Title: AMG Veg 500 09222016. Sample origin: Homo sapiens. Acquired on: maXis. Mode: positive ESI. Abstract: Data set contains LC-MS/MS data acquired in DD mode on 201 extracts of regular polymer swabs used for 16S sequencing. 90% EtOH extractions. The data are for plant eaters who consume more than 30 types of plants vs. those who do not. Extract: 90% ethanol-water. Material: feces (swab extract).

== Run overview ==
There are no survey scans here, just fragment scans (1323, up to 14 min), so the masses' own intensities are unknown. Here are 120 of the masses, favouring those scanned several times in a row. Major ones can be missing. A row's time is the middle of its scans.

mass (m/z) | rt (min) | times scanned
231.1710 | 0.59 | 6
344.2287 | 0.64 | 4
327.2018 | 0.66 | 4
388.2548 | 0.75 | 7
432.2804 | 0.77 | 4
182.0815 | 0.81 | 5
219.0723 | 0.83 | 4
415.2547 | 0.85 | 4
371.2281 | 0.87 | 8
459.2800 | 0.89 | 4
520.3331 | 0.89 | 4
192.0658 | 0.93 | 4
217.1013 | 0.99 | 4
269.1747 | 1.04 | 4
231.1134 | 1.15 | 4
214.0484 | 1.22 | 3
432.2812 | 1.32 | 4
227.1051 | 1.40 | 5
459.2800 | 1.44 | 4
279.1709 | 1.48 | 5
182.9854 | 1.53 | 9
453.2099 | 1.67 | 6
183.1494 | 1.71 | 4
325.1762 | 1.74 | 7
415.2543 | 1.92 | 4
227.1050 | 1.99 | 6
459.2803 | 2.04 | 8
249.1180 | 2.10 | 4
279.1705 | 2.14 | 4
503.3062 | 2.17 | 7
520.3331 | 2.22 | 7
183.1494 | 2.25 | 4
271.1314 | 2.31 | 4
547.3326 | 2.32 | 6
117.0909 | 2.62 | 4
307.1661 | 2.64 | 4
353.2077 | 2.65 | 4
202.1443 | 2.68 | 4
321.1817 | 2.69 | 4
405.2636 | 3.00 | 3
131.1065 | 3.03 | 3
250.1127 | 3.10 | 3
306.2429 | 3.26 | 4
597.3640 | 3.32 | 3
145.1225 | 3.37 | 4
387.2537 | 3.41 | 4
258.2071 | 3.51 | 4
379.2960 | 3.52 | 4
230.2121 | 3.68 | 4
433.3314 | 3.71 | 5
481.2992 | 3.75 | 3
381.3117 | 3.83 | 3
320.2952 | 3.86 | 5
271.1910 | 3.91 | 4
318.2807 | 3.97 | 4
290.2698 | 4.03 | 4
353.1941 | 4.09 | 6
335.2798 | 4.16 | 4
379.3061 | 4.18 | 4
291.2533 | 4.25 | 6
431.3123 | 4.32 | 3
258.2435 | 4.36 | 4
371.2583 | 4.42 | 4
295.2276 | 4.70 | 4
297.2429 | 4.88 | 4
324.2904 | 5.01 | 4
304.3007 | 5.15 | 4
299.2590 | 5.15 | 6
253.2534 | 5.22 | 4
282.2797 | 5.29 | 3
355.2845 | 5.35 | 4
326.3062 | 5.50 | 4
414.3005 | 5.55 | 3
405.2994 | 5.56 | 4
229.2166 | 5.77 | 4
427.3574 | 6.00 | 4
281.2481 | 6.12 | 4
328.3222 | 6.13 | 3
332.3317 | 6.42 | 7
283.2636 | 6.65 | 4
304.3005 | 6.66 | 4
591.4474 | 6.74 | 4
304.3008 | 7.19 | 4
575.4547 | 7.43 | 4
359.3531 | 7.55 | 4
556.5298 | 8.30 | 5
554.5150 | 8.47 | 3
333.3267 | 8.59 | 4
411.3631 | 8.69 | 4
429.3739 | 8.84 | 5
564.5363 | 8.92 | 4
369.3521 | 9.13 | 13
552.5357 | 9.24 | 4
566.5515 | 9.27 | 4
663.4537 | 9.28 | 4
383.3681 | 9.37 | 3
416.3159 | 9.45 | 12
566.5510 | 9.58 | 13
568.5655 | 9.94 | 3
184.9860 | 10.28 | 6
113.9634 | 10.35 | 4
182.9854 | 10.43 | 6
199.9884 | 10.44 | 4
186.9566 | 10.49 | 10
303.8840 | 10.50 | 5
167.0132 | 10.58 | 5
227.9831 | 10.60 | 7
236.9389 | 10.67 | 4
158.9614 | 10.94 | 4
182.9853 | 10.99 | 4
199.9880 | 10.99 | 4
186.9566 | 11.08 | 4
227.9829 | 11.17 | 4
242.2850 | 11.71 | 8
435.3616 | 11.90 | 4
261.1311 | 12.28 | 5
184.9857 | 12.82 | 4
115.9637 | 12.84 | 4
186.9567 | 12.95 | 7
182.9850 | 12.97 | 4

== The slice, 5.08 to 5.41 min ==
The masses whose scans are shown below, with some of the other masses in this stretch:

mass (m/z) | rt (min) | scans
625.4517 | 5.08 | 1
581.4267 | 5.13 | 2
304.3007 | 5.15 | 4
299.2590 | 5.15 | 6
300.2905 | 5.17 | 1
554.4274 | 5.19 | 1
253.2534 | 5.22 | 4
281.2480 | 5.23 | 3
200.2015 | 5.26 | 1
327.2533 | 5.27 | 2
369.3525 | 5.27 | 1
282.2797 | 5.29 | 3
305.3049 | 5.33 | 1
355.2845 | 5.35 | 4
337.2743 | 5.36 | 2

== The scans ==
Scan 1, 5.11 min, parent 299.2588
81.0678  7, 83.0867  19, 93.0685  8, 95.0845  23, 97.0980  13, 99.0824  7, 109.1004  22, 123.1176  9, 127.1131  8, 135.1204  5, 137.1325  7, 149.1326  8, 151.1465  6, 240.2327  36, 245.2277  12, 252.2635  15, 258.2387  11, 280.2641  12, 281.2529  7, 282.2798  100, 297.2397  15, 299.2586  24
The ion is C18H35O3+. Much of the strong signal is not assigned to this ion.

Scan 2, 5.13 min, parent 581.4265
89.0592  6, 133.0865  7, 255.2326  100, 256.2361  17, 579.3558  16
[M+H]+ of C30H60O10; a weak lead is CCCCCCCCCCCCCC(=O)OCCOCCOCCOCCOCCOCCOCCOCCO or something close to it. Class: Fatty Acyls.
Peak formulas, by exact mass:
  89.0592 C4H9O2+
  133.0865 C6H13O3+
  255.2326 C16H31O2+

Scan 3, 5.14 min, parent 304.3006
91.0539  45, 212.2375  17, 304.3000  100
[M]+ of C21H38N: Benzododecinium, CCCCCCCCCCCC[N+](C)(C)Cc1ccccc1, or an isomer much like it. Class: Benzene and substituted derivatives.
Peak formulas, by exact mass:
  91.0539 C7H7+
  212.2375 C14H30N+ (loss of C7H8)
  304.3000 C21H38N+ precursor

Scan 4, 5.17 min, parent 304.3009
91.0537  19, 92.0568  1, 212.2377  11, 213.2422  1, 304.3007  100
[M]+ of C21H38N: Benzododecinium, CCCCCCCCCCCC[N+](C)(C)Cc1ccccc1, or an isomer much like it.
Peak formulas, by exact mass:
  91.0537 C7H7+
  212.2377 C14H30N+ (loss of C7H8)
  304.3007 C21H38N+ precursor

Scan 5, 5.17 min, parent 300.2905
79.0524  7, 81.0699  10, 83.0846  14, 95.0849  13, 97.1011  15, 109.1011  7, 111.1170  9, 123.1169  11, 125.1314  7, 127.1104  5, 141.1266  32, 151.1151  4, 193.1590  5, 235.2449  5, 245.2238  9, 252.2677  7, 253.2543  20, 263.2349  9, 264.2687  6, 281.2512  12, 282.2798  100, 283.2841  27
The ion is C18H38NO2+. May be an in-source fragment.
Peak formulas, by exact mass:
  81.0699 C6H9+
  83.0846 C6H11+
  95.0849 C7H11+
  97.1011 C7H13+
  109.1011 C8H13+
  111.1170 C8H15+
  123.1169 C9H15+
  125.1314 C9H17+
  141.1266 C9H17O+
  252.2677 C17H34N+ (loss of CH4O2)
  264.2687 C18H34N+ (loss of 2 H2O)
  282.2798 C18H36NO+ (loss of H2O)

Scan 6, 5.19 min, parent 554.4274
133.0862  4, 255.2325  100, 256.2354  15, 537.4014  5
[M+NH4]+ of C28H56O9; probably CCCCCCCCCCCCCC(=O)OCCOCCOCCOCCOCCOCCOCCO or a near isomer. Class: Fatty Acyls.
Peak formulas, by exact mass:
  133.0862 C6H13O3+
  255.2325 C16H31O2+
  537.4014 C28H57O9+ (loss of NH3)

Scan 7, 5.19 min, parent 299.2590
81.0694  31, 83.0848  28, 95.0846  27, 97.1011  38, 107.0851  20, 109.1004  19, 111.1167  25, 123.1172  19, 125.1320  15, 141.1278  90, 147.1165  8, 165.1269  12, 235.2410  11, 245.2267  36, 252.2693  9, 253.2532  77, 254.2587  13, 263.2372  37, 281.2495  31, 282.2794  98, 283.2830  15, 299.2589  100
Likely formula C18H34O3 ([M+H]+, ion C18H35O3+).
Possible structures for C18H34O3 [M+H]+ (probability):
  0.26 10-Oxooctadecanoic acid, CCCCCCCCC(=O)CCCCCCCCC(=O)O
  0.05 FA 18:1+1O, CCCCCCCCC1OC1CCCCCCCC(=O)O
  0.69 other
Peak formulas, by exact mass:
  81.0694 C6H9+
  83.0848 C6H11+
  95.0846 C7H11+
  97.1011 C7H13+
  107.0851 C8H11+
  109.1004 C8H13+
  111.1167 C8H15+
  123.1172 C9H15+
  125.1320 C9H17+
  141.1278 C9H17O+
  147.1165 C11H15+
  235.2410 C17H31+ (loss of CH2O2 + H2O)
  245.2267 C18H29+ (loss of 3 H2O)
  253.2532 C17H33O+ (loss of CH2O2)
  263.2372 C18H31O+ (loss of 2 H2O)
  299.2589 C18H35O3+ precursor

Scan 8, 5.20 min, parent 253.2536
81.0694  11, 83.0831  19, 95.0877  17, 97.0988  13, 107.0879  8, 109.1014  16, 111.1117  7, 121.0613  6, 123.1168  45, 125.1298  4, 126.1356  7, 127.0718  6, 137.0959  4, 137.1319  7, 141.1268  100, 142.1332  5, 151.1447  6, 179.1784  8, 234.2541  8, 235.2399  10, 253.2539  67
Likely formula C17H32O ([M+H]+, ion C17H33O+). A better scan would help confirm this.
Peak formulas, by exact mass:
  81.0694 C6H9+
  109.1014 C8H13+
  123.1168 C9H15+
  137.1319 C10H17+
  141.1268 C9H17O+
  179.1784 C13H23+ (loss of C4H10O)
  253.2539 C17H33O+ precursor

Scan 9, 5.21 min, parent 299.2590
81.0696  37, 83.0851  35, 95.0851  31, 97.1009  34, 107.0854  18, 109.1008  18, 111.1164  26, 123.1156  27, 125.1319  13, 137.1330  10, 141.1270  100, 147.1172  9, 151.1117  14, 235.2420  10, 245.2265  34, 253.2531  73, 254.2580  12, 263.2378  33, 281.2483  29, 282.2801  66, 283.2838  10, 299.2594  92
Likely formula C18H34O3 ([M+H]+, ion C18H35O3+).
Possible structures for C18H34O3 [M+H]+ (probability):
  0.26 10-Oxooctadecanoic acid, CCCCCCCCC(=O)CCCCCCCCC(=O)O
  0.05 FA 18:1+1O, CCCCCCCCC1OC1CCCCCCCC(=O)O
  0.69 other
Peak formulas, by exact mass:
  81.0696 C6H9+
  83.0851 C6H11+
  95.0851 C7H11+
  97.1009 C7H13+
  107.0854 C8H11+
  109.1008 C8H13+
  111.1164 C8H15+
  125.1319 C9H17+
  137.1330 C10H17+
  141.1270 C9H17O+
  147.1172 C11H15+
  151.1117 C10H15O+
  235.2420 C17H31+ (loss of CH2O2 + H2O)
  245.2265 C18H29+ (loss of 3 H2O)
  253.2531 C17H33O+ (loss of CH2O2)
  263.2378 C18H31O+ (loss of 2 H2O)
  281.2483 C18H33O2+ (loss of H2O)
  299.2594 C18H35O3+ precursor

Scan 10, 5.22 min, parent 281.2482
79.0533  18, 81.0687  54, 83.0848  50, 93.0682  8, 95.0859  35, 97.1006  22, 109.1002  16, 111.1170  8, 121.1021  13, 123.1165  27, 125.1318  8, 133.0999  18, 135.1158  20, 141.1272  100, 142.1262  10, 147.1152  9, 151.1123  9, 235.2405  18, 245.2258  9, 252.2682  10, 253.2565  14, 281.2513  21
Elutes with scan 7, and together they fit one molecule, C18H34O3, as [M+H]+ there and [M+H-H2O]+ here. The ion is then C18H33O2+.
Peak formulas, by exact mass:
  79.0533 C6H7+
  83.0848 C6H11+
  95.0859 C7H11+
  97.1006 C7H13+
  109.1002 C8H13+
  111.1170 C8H15+
  123.1165 C9H15+
  125.1318 C9H17+
  135.1158 C10H15+
  141.1272 C9H17O+
  151.1123 C10H15O+
  245.2258 C18H29+ (loss of 2 H2O)

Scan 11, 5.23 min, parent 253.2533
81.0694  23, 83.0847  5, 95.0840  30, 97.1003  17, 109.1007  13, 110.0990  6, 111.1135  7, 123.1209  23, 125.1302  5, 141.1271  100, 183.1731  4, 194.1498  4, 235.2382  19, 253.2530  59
The ion is C17H33O+. May be an in-source fragment.
Peak formulas, by exact mass:
  81.0694 C6H9+
  83.0847 C6H11+
  97.1003 C7H13+
  109.1007 C8H13+
  141.1271 C9H17O+
  253.2530 C17H33O+ precursor

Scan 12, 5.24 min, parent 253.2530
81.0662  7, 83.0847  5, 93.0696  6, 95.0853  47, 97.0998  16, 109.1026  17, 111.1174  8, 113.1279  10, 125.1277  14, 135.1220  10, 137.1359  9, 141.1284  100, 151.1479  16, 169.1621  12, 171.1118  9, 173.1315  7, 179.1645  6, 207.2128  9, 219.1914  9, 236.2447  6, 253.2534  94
The ion is C17H33O+. May be an in-source fragment.

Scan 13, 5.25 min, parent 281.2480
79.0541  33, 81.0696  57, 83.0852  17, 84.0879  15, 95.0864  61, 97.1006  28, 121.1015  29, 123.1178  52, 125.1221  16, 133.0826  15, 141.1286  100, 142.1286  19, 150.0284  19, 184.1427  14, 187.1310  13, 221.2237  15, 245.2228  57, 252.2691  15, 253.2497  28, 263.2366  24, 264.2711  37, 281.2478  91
Appears at about the same time as scan 7, and together they fit one molecule, C18H34O3, as [M+H]+ there and [M+H-H2O]+ here. That would make the ion C18H33O2+.

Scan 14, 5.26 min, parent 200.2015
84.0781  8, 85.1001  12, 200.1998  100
The ion is C12H26NO+. A better scan would help confirm this.

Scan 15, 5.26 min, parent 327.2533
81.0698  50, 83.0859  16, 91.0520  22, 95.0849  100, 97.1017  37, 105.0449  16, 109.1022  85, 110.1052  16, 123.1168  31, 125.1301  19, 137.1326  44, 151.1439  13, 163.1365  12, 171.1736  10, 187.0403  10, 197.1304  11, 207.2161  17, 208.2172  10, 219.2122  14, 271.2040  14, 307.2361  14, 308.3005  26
The ion is C19H35O4+.

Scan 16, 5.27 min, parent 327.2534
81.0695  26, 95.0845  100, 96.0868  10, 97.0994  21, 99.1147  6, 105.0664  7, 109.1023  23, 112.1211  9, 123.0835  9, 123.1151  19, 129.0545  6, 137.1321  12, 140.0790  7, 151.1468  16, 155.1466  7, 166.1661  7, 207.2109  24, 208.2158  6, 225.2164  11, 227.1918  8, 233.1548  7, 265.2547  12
Ion formula probably C19H35O4+.
Peak formulas, by exact mass:
  81.0695 C6H9+
  95.0845 C7H11+
  129.0545 C6H9O3+
  137.1321 C10H17+
  207.2109 C15H27+

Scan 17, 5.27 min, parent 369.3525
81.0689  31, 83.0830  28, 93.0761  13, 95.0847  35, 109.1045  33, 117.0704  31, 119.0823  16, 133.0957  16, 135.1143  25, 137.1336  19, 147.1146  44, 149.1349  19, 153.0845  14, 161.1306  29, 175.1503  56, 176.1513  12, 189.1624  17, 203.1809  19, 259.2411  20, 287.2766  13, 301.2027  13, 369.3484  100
By mass alone: 117.0704 C9H9+.

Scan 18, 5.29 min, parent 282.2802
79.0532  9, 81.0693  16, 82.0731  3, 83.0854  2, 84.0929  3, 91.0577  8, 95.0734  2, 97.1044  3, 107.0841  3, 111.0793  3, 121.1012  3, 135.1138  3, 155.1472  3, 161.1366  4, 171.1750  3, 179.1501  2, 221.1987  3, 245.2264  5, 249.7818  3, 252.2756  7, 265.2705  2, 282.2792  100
Ion formula probably C18H36NO+.

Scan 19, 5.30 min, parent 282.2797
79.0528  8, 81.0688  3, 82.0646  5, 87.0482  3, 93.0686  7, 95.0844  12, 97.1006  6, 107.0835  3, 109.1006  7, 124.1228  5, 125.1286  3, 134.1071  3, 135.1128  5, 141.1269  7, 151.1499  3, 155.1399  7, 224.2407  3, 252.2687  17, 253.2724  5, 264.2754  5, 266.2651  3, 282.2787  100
The ion is C18H36NO+.

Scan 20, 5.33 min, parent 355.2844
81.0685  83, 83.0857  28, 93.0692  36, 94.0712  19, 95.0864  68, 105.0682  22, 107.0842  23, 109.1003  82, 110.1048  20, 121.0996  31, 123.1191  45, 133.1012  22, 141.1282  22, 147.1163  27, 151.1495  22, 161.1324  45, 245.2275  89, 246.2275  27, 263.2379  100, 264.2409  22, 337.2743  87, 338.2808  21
Likely the lipid MG 18:2 (C21H38O4, [M+H]+).

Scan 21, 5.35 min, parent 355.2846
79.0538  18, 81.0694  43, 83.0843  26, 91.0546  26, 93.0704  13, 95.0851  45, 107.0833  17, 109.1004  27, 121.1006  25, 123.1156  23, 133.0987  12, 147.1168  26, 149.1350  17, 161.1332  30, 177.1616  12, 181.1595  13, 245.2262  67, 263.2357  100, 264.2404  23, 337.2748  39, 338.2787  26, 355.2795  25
Likely formula C21H38O4 ([M+H]+, ion C21H39O4+). Class: Fatty Acyls.
Peak formulas, by exact mass:
  79.0538 C6H7+
  81.0694 C6H9+
  91.0546 C7H7+
  93.0704 C7H9+
  95.0851 C7H11+
  109.1004 C8H13+
  121.1006 C9H13+
  147.1168 C11H15+
  161.1332 C12H17+
  181.1595 C12H21O+
  245.2262 C18H29+
  263.2357 C18H31O+ (loss of C3H8O3)
  337.2748 C21H37O3+ (loss of H2O)

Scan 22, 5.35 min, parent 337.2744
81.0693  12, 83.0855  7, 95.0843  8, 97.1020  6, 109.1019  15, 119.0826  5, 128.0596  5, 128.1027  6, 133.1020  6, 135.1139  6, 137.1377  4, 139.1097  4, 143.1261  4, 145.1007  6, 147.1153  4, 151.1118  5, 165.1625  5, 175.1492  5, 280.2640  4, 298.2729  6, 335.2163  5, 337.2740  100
The ion is C21H37O3+.

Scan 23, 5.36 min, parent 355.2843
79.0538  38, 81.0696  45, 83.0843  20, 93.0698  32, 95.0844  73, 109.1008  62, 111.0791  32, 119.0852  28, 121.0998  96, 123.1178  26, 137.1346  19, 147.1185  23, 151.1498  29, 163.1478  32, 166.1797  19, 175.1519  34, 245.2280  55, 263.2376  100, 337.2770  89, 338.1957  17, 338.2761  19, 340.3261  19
Likely the lipid MG 18:2 (C21H38O4, [M+H]+).

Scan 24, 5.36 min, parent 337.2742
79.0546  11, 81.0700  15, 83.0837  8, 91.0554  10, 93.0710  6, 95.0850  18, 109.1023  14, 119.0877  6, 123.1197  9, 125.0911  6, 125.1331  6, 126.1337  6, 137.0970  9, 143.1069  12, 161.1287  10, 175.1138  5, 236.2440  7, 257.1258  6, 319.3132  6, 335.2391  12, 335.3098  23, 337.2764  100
By mass alone: 143.1069 C8H15O2+, 95.0850 C7H11+, 81.0700 C6H9+, 79.0546 C6H7+.

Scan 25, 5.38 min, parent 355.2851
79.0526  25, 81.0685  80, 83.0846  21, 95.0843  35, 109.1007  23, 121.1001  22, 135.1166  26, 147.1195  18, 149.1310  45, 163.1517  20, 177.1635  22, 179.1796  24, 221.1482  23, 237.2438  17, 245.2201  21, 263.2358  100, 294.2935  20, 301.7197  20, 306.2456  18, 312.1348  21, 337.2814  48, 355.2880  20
The ion is C21H39O4+.

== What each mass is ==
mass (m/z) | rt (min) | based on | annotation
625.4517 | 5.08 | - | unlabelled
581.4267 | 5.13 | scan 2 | tentatively CCCCCCCCCCCCCC(=O)OCCOCCOCCOCCOCCOCCOCCOCCO or an isomer, C30H60O10 [M+H]+, usually a lab contaminant
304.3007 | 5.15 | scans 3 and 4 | Benzododecinium or an isomer, C21H38N [M]+, usually a lab contaminant
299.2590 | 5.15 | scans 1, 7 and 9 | probably C18H34O3 [M+H]+
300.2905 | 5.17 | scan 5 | C18H38NO2+
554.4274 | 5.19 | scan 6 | likely CCCCCCCCCCCCCC(=O)OCCOCCOCCOCCOCCOCCOCCO or an isomer, C28H56O9 [M+NH4]+, usually a lab contaminant
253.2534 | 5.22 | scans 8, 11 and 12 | probably C17H32O [M+H]+
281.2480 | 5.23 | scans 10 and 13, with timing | probably [M+H-H2O]+ of the molecule that gives 299.2590 (C18H34O3)
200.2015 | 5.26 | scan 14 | probably C12H26NO+
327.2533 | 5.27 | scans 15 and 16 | probably C19H35O4+
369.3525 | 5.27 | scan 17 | unlabelled
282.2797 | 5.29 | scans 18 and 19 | tentatively C18H36NO+
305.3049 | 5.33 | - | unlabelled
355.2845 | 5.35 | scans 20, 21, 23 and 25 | likely MG 18:2, C21H38O4 [M+H]+
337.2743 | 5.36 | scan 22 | probably C21H37O3+

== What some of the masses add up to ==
- At 5.15 min, 2 masses probably come from one molecule, C18H34O3: 299.2590 [M+H]+ and 281.2480 [M+H-H2O]+.